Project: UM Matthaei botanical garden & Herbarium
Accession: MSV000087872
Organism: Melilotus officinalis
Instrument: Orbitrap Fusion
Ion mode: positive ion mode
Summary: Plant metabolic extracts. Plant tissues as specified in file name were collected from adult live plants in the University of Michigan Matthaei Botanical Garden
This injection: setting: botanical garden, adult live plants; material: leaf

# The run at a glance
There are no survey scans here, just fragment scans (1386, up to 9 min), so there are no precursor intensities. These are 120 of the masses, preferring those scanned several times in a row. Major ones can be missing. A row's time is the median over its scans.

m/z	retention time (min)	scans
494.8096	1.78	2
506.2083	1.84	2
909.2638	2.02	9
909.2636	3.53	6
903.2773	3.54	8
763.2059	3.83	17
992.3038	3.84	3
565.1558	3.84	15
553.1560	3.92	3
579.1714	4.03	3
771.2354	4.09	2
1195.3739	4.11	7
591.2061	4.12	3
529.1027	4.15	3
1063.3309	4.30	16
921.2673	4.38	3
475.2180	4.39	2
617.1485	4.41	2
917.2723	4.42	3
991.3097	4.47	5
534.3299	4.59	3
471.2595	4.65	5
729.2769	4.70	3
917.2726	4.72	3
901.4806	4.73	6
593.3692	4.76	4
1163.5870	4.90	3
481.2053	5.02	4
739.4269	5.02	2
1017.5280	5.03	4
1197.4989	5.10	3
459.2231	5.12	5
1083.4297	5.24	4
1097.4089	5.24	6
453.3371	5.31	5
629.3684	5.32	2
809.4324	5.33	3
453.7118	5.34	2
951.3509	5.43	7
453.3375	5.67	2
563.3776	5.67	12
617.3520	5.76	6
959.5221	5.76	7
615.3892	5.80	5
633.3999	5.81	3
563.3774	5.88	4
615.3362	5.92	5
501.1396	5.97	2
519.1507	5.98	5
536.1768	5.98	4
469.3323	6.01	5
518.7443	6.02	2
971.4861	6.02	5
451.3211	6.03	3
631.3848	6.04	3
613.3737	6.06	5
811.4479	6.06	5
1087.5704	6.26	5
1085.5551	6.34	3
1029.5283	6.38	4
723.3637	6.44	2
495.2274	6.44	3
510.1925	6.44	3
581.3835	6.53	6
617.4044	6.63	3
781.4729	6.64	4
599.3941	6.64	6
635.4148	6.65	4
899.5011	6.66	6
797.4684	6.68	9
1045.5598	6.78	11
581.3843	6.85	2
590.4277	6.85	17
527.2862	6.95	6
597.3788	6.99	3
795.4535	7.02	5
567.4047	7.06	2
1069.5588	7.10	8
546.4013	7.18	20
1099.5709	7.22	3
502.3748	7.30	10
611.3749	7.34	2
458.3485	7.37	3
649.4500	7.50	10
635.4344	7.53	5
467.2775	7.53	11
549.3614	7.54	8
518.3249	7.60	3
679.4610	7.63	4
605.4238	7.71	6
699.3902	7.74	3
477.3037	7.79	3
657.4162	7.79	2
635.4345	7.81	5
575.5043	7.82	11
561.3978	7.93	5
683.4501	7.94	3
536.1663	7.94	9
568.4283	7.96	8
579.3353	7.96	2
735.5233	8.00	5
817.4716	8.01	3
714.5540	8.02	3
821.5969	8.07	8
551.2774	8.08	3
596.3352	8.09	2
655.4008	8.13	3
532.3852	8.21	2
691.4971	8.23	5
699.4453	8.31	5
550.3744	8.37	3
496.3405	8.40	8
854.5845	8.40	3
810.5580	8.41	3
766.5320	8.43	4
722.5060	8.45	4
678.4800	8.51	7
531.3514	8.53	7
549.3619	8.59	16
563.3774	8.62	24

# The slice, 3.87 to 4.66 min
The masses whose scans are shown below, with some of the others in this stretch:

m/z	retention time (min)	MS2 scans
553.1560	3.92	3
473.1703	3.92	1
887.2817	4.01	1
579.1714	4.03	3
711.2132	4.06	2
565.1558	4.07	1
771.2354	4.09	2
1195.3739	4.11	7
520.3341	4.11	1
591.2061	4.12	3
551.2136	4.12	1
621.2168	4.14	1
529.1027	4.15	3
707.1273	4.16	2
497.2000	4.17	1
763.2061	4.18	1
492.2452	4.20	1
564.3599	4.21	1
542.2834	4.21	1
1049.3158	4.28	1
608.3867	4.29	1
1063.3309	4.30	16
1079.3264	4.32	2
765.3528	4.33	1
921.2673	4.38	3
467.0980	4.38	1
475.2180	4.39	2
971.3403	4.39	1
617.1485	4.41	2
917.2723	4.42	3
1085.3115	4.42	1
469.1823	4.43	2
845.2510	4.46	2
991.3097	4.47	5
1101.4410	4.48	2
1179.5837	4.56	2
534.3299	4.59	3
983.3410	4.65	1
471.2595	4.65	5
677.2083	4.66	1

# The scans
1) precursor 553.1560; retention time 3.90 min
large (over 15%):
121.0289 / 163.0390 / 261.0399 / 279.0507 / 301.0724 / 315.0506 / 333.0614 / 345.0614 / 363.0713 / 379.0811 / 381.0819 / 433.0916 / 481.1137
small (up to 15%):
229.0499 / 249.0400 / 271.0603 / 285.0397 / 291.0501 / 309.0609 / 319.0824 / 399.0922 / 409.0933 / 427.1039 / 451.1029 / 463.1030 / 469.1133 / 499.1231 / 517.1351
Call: C25H29O14+; most likely C25H28O14 as [M+H]+. No structure assigned.
Assigned peaks: 121.0289 = C7H5O2+; 163.0390 = C9H7O3+; 229.0499 = C13H9O4+; 249.0400 = C12H9O6+; 261.0399 = C13H9O6+; 271.0603 = C15H11O5+; 279.0507 = C13H11O7+; 285.0397 = C15H9O6+; 291.0501 = C14H11O7+; 309.0609 = C14H13O8+; 315.0506 = C16H11O7+; 319.0824 = C16H15O7+; 333.0614 = C16H13O8+; 345.0614 = C17H13O8+; 363.0713 = C17H15O9+; 381.0819 = C17H17O10+; 399.0922 = C17H19O11+; 409.0933 = C22H17O8+; 427.1039 = C22H19O9+; 433.0916 = C24H17O8+; 451.1029 = C24H19O9+; 463.1030 = C25H19O9+; 469.1133 = C24H21O10+; 481.1137 = C25H21O10+; 499.1231 = C25H23O11+; 517.1351 = C25H25O12+

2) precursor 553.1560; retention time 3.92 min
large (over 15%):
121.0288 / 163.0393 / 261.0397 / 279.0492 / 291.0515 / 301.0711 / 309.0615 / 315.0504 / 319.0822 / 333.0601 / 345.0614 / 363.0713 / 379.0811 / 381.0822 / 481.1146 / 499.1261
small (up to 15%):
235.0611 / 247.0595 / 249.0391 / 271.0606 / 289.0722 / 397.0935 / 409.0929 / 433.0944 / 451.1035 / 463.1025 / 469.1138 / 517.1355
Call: C25H29O14+; most likely C25H28O14 as [M+H]+. No structure assigned.
Assigned peaks: 121.0288 = C7H5O2+; 163.0393 = C9H7O3+; 235.0611 = C12H11O5+; 249.0391 = C12H9O6+; 261.0397 = C13H9O6+; 271.0606 = C15H11O5+; 289.0722 = C15H13O6+; 291.0515 = C14H11O7+; 301.0711 = C16H13O6+; 309.0615 = C14H13O8+; 315.0504 = C16H11O7+; 319.0822 = C16H15O7+; 345.0614 = C17H13O8+; 363.0713 = C17H15O9+; 381.0822 = C17H17O10+; 409.0929 = C22H17O8+; 451.1035 = C24H19O9+; 463.1025 = C25H19O9+; 469.1138 = C24H21O10+; 481.1146 = C25H21O10+; 499.1261 = C25H23O11+; 517.1355 = C25H25O12+

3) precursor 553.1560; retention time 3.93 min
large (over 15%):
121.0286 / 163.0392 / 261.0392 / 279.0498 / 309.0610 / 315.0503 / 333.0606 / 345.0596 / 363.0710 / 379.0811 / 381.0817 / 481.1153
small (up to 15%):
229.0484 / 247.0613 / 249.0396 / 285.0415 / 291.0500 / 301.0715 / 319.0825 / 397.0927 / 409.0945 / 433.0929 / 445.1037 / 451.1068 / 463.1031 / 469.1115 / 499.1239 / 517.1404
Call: C25H29O14+; most likely C25H28O14 as [M+H]+. No structure assigned.
Assigned peaks: 121.0286 = C7H5O2+; 163.0392 = C9H7O3+; 247.0613 = C13H11O5+; 249.0396 = C12H9O6+; 261.0392 = C13H9O6+; 279.0498 = C13H11O7+; 291.0500 = C14H11O7+; 301.0715 = C16H13O6+; 309.0610 = C14H13O8+; 315.0503 = C16H11O7+; 319.0825 = C16H15O7+; 333.0606 = C16H13O8+; 363.0710 = C17H15O9+; 381.0817 = C17H17O10+; 433.0929 = C24H17O8+; 463.1031 = C25H19O9+; 481.1153 = C25H21O10+; 499.1239 = C25H23O11+

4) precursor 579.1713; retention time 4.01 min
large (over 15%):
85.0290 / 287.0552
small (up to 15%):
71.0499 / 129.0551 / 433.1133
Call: Putatively Kaempferitrin (C27H30O14, [M+H]+): CC1OC(Oc2cc(O)c3c(=O)c(OC4OC(C)C(O)C(O)C4O)c(-c4ccc(O)cc4)oc3c2)C(O)C(O)C1O No standard was run, so an isomer is possible. (Phenylpropanoids and polyketides / Flavonoids).
Assigned peaks: 71.0499 = C4H7O+; 85.0290 = C4H5O2+; 129.0551 = C6H9O3+; 287.0552 = C15H11O6+; 433.1133 = C21H21O10+

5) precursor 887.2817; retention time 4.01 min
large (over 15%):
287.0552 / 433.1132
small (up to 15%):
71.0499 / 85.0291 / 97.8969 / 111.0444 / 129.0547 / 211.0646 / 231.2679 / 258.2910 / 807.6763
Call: Tentatively Astrasikokioside I, CC1OC(OCC2OC(Oc3c(-c4ccc(O)cc4)oc4cc(OC5OC(C)C(O)C(O)C5O)cc(O)c4c3=O)C(OC3OC(C)C(O)C(O)C3O)C(O)C2O)C(O)C(O)C1O or a related isomer (C39H50O23, [M+H]+). Likely class: Flavonoids.
Ranked candidates for C39H50O23 [M+H]+: Astrasikokioside I, CC1OC(OCC2OC(Oc3c(-c4ccc(O)cc4)oc4cc(OC5OC(C)C(O)C(O)C5O)cc(O)c4c3=O)C(OC3OC(C)C(O)C(O)C3O)C(O)C2O)C(O)C(O)C1O (27%); Kaempferol 3-isorhamninoside-7-rhamnoside, CC1OC(Oc2cc(O)c3c(=O)c(OC4OC(COC5OC(C)C(OC6OC(C)C(O)C(O)C6O)C(O)C5O)C(O)C(O)C4O)c(-c4ccc(O)cc4)oc3c2)C(O)C(O)C1O (7%); CC1OC(Oc2cc(O)c3c(=O)c(OC4OC(COC5OC(C)C(O)C(O)C5OC5OC(C)C(O)C(O)C5O)C(O)C(O)C4O)c(-c4ccc(O)cc4)oc3c2)C(O)C(O)C1O (4%); none of these (62%)
Assigned peaks: 71.0499 = C4H7O+; 85.0291 = C4H5O2+; 129.0547 = C6H9O3+; 287.0552 = C15H11O6+; 433.1132 = C21H21O10+

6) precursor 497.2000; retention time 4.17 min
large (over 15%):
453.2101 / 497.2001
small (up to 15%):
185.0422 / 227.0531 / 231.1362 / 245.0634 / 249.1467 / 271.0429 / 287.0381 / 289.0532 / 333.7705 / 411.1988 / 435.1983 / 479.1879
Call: C22H34NaO11+; most likely C22H34O11 as [M+Na]+. No structure assigned.
Assigned peaks: 227.0531 = C8H12NaO6+; 245.0634 = C8H14NaO7+; 249.1467 = C13H22NaO3+; 271.0429 = C9H12NaO8+; 289.0532 = C9H14NaO9+; 411.1988 = C19H32NaO8+; 453.2101 = C21H34NaO9+; 497.2001 = precursor

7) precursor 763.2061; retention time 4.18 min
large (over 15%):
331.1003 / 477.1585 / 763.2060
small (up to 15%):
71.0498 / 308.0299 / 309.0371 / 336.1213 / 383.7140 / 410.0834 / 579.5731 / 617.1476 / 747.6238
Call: Clitorin, CC1OC(OCC2OC(Oc3c(-c4ccc(O)cc4)oc4cc(O)cc(O)c4c3=O)C(OC3OC(C)C(O)C(O)C3O)C(O)C2O)C(O)C(O)C1O or a close isomer (C33H40O19, [M+Na]+). Likely class: Flavonoids.
Ranked candidates for C33H40O19 [M+Na]+: Clitorin, CC1OC(OCC2OC(Oc3c(-c4ccc(O)cc4)oc4cc(O)cc(O)c4c3=O)C(OC3OC(C)C(O)C(O)C3O)C(O)C2O)C(O)C(O)C1O (22%); CC1OC(OCC2OC(Oc3c(-c4ccc(O)cc4)oc4cc(O)cc(O)c4c3=O)C(O)C(OC3OC(C)C(O)C(O)C3O)C2O)C(O)C(O)C1O (9%); none of these (69%)
Assigned peaks: 331.1003 = C12H20NaO9+; 477.1585 = C18H30NaO13+; 763.2060 = precursor

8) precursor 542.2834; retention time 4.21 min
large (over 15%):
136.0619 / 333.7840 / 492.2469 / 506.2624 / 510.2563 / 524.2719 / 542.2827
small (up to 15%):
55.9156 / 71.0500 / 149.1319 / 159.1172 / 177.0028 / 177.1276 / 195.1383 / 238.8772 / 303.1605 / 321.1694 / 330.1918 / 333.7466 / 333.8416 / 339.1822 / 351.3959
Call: Mass differences fit 2 H2O to 506.2624. Low-mass fragments fit 159.1172 C12H15+, 136.0619 C5H6N5+. Commonly read as 136.0619 (protonated adenine), though other structures fit.

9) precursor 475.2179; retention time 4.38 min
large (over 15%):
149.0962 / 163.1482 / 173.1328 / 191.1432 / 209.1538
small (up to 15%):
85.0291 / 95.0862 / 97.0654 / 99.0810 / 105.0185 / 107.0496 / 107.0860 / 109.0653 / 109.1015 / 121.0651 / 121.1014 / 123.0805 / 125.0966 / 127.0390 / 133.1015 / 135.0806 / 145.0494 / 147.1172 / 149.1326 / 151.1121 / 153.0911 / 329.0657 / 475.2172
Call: C22H35O11+; most likely C22H34O11 as [M+H]+. No structure assigned.
Assigned peaks: 85.0291 = C4H5O2+; 95.0862 = C7H11+; 99.0810 = C6H11O+; 105.0185 = C3H5O4+; 107.0860 = C8H11+; 121.0651 = C8H9O+; 121.1014 = C9H13+; 123.0805 = C8H11O+; 127.0390 = C6H7O3+; 133.1015 = C10H13+; 135.0806 = C9H11O+; 147.1172 = C11H15+; 149.0962 = C10H13O+; 149.1326 = C11H17+; 151.1121 = C10H15O+; 163.1482 = C12H19+; 173.1328 = C13H17+; 191.1432 = C13H19O+; 209.1538 = C13H21O2+; 475.2172 = precursor

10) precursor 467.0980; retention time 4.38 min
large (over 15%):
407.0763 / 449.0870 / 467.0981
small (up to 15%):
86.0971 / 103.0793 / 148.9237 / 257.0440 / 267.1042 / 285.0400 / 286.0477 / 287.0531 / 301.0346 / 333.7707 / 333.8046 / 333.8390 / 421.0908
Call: C24H19O10+; most likely C24H18O10 as [M+H]+. No structure assigned.
Assigned peaks: 301.0346 = C15H9O7+; 407.0763 = C22H15O8+; 449.0870 = C24H17O9+; 467.0981 = precursor

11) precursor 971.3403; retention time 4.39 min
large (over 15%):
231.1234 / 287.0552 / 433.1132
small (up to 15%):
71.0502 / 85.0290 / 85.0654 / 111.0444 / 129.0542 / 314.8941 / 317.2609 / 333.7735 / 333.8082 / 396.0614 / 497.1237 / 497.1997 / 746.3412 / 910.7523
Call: C44H59O24+; most likely C44H58O24 as [M+H]+. No structure assigned. Likely class: Flavonoids.
Assigned peaks: 85.0290 = C4H5O2+; 85.0654 = C5H9O+; 129.0542 = C6H9O3+; 231.1234 = C11H19O5+; 287.0552 = C15H11O6+; 433.1132 = C21H21O10+

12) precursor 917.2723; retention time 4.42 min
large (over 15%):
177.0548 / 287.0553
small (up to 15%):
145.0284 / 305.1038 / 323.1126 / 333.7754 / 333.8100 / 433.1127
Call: Ion formula C43H49O22+; adduct and structure open. Likely class: Flavonoids.
Assigned peaks: 177.0548 = C10H9O3+; 287.0553 = C15H11O6+; 323.1126 = C16H19O7+; 433.1127 = C21H21O10+

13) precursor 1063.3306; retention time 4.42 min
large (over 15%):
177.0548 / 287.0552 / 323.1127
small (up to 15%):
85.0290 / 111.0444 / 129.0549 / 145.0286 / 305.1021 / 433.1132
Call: Ion formula C49H59O26+; adduct and structure open. Likely class: Flavonoids.
Assigned peaks: 145.0286 = C9H5O2+; 177.0548 = C10H9O3+; 287.0552 = C15H11O6+; 305.1021 = C16H17O6+; 323.1127 = C16H19O7+; 433.1132 = C21H21O10+

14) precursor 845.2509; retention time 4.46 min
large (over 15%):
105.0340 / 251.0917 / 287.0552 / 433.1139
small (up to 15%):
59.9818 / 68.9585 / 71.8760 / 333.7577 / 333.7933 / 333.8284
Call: Ion formula C40H45O20+; adduct and structure open. Likely class: Flavonoids.
Assigned peaks: 105.0340 = C7H5O+; 251.0917 = C13H15O5+; 287.0552 = C15H11O6+; 433.1139 = C21H21O10+

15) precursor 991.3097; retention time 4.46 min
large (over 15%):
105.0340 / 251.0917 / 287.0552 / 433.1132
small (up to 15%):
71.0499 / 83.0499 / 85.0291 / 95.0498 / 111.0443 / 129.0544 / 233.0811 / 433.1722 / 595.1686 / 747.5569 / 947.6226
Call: Ion formula C46H55O24+; adduct and structure open. Likely class: Flavonoids.
Assigned peaks: 85.0291 = C4H5O2+; 105.0340 = C7H5O+; 251.0917 = C13H15O5+; 287.0552 = C15H11O6+; 433.1132 = C21H21O10+

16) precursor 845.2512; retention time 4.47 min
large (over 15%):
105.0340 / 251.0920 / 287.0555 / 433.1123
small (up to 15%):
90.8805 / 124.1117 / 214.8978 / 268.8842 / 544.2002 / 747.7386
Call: C40H45O20+; most likely C40H44O20 as [M+H]+. No structure assigned. Likely class: Flavonoids.
Assigned peaks: 105.0340 = C7H5O+; 251.0920 = C13H15O5+; 287.0555 = C15H11O6+

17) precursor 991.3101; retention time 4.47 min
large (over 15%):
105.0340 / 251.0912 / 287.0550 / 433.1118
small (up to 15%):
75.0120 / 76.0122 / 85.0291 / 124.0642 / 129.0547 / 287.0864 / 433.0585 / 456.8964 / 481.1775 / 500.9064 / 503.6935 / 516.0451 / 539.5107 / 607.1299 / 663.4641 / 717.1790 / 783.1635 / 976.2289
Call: C46H55O24+; most likely C46H54O24 as [M+H]+. No structure assigned. Likely class: Flavonoids.
Assigned peaks: 85.0291 = C4H5O2+; 105.0340 = C7H5O+; 251.0912 = C13H15O5+; 287.0550 = C15H11O6+

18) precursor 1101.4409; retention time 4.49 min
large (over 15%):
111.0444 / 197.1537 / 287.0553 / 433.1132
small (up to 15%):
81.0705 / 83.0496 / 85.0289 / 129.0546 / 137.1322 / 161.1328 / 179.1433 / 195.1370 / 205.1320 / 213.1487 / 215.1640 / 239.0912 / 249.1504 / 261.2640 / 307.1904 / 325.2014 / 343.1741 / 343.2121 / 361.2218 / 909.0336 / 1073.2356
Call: Low-mass fragments fit 161.1328 C12H17+, 129.0546 C6H9O3+, 111.0444 C6H7O2+, 83.0496 C5H7O+.

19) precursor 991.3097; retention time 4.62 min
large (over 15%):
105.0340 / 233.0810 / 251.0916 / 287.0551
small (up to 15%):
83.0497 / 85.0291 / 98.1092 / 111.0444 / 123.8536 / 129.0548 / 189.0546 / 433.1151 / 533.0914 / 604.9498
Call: Ion formula C46H55O24+; adduct and structure open. Likely class: Flavonoids.
Assigned peaks: 83.0497 = C5H7O+; 105.0340 = C7H5O+; 111.0444 = C6H7O2+; 233.0810 = C13H13O4+; 251.0916 = C13H15O5+; 287.0551 = C15H11O6+; 433.1151 = C21H21O10+

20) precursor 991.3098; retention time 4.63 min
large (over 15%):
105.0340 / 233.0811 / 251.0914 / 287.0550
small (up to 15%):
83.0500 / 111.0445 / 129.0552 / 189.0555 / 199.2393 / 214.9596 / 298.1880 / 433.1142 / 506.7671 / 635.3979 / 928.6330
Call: C46H55O24+; most likely C46H54O24 as [M+H]+. No structure assigned. Likely class: Flavonoids.
Assigned peaks: 83.0500 = C5H7O+; 105.0340 = C7H5O+; 111.0445 = C6H7O2+; 129.0552 = C6H9O3+; 233.0811 = C13H13O4+; 251.0914 = C13H15O5+; 287.0550 = C15H11O6+; 433.1142 = C21H21O10+

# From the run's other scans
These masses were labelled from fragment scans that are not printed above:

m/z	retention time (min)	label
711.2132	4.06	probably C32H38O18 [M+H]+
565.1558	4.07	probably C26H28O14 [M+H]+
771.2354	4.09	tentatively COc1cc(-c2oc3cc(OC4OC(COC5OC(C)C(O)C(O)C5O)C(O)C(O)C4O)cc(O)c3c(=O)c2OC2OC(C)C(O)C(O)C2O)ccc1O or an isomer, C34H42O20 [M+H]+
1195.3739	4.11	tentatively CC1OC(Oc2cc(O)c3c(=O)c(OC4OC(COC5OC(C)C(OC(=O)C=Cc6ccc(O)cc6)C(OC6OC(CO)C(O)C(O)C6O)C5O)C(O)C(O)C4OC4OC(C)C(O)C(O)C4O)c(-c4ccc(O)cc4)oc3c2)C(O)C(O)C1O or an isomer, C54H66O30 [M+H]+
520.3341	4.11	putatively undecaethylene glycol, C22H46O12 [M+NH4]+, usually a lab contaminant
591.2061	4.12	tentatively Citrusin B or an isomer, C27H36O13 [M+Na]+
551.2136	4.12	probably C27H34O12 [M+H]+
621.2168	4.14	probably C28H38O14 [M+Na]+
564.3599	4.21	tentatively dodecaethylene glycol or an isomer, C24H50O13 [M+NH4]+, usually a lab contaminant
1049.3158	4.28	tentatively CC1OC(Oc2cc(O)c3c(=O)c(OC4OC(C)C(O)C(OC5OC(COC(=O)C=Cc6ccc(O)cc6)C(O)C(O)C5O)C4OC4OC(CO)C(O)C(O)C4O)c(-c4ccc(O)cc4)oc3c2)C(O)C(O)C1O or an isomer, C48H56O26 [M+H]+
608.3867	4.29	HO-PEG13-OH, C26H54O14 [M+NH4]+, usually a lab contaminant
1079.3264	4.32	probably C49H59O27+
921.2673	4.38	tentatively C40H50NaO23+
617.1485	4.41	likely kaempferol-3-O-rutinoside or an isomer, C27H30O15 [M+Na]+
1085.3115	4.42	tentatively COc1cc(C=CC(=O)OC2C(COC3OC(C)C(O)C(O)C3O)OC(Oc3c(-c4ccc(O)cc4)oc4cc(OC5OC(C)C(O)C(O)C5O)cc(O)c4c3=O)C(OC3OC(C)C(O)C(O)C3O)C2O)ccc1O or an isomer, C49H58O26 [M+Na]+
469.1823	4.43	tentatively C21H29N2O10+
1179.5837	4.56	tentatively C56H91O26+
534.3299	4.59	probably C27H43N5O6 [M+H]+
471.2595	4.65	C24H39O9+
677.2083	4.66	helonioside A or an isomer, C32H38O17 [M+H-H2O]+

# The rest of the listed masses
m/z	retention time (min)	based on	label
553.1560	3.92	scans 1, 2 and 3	probably C25H28O14 [M+H]+
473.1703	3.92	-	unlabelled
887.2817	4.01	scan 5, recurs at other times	tentatively Astrasikokioside I or an isomer, C39H50O23 [M+H]+ (perhaps background, or a peak's tail)
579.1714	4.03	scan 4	putatively Kaempferitrin or an isomer, C27H30O14 [M+H]+
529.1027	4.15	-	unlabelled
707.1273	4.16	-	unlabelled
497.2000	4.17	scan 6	probably C22H34O11 [M+Na]+
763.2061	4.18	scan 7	Clitorin or an isomer, C33H40O19 [M+Na]+
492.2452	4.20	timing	probably [M+NH4]+ of the molecule that gives 497.2000 (C22H34O11)
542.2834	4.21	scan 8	unlabelled
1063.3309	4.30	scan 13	C49H59O26+
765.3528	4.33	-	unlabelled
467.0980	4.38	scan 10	probably C24H18O10 [M+H]+
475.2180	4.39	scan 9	probably C22H34O11 [M+H]+
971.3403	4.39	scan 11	probably C44H58O24 [M+H]+
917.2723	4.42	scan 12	C43H49O22+
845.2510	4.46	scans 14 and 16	probably C40H44O20 [M+H]+
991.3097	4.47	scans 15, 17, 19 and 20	probably C46H54O24 [M+H]+
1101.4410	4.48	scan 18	unlabelled
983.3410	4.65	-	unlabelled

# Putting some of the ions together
- At 4.17 min, 2 masses probably come from one molecule, C22H34O11: 497.2000 [M+Na]+ and 492.2452 [M+NH4]+.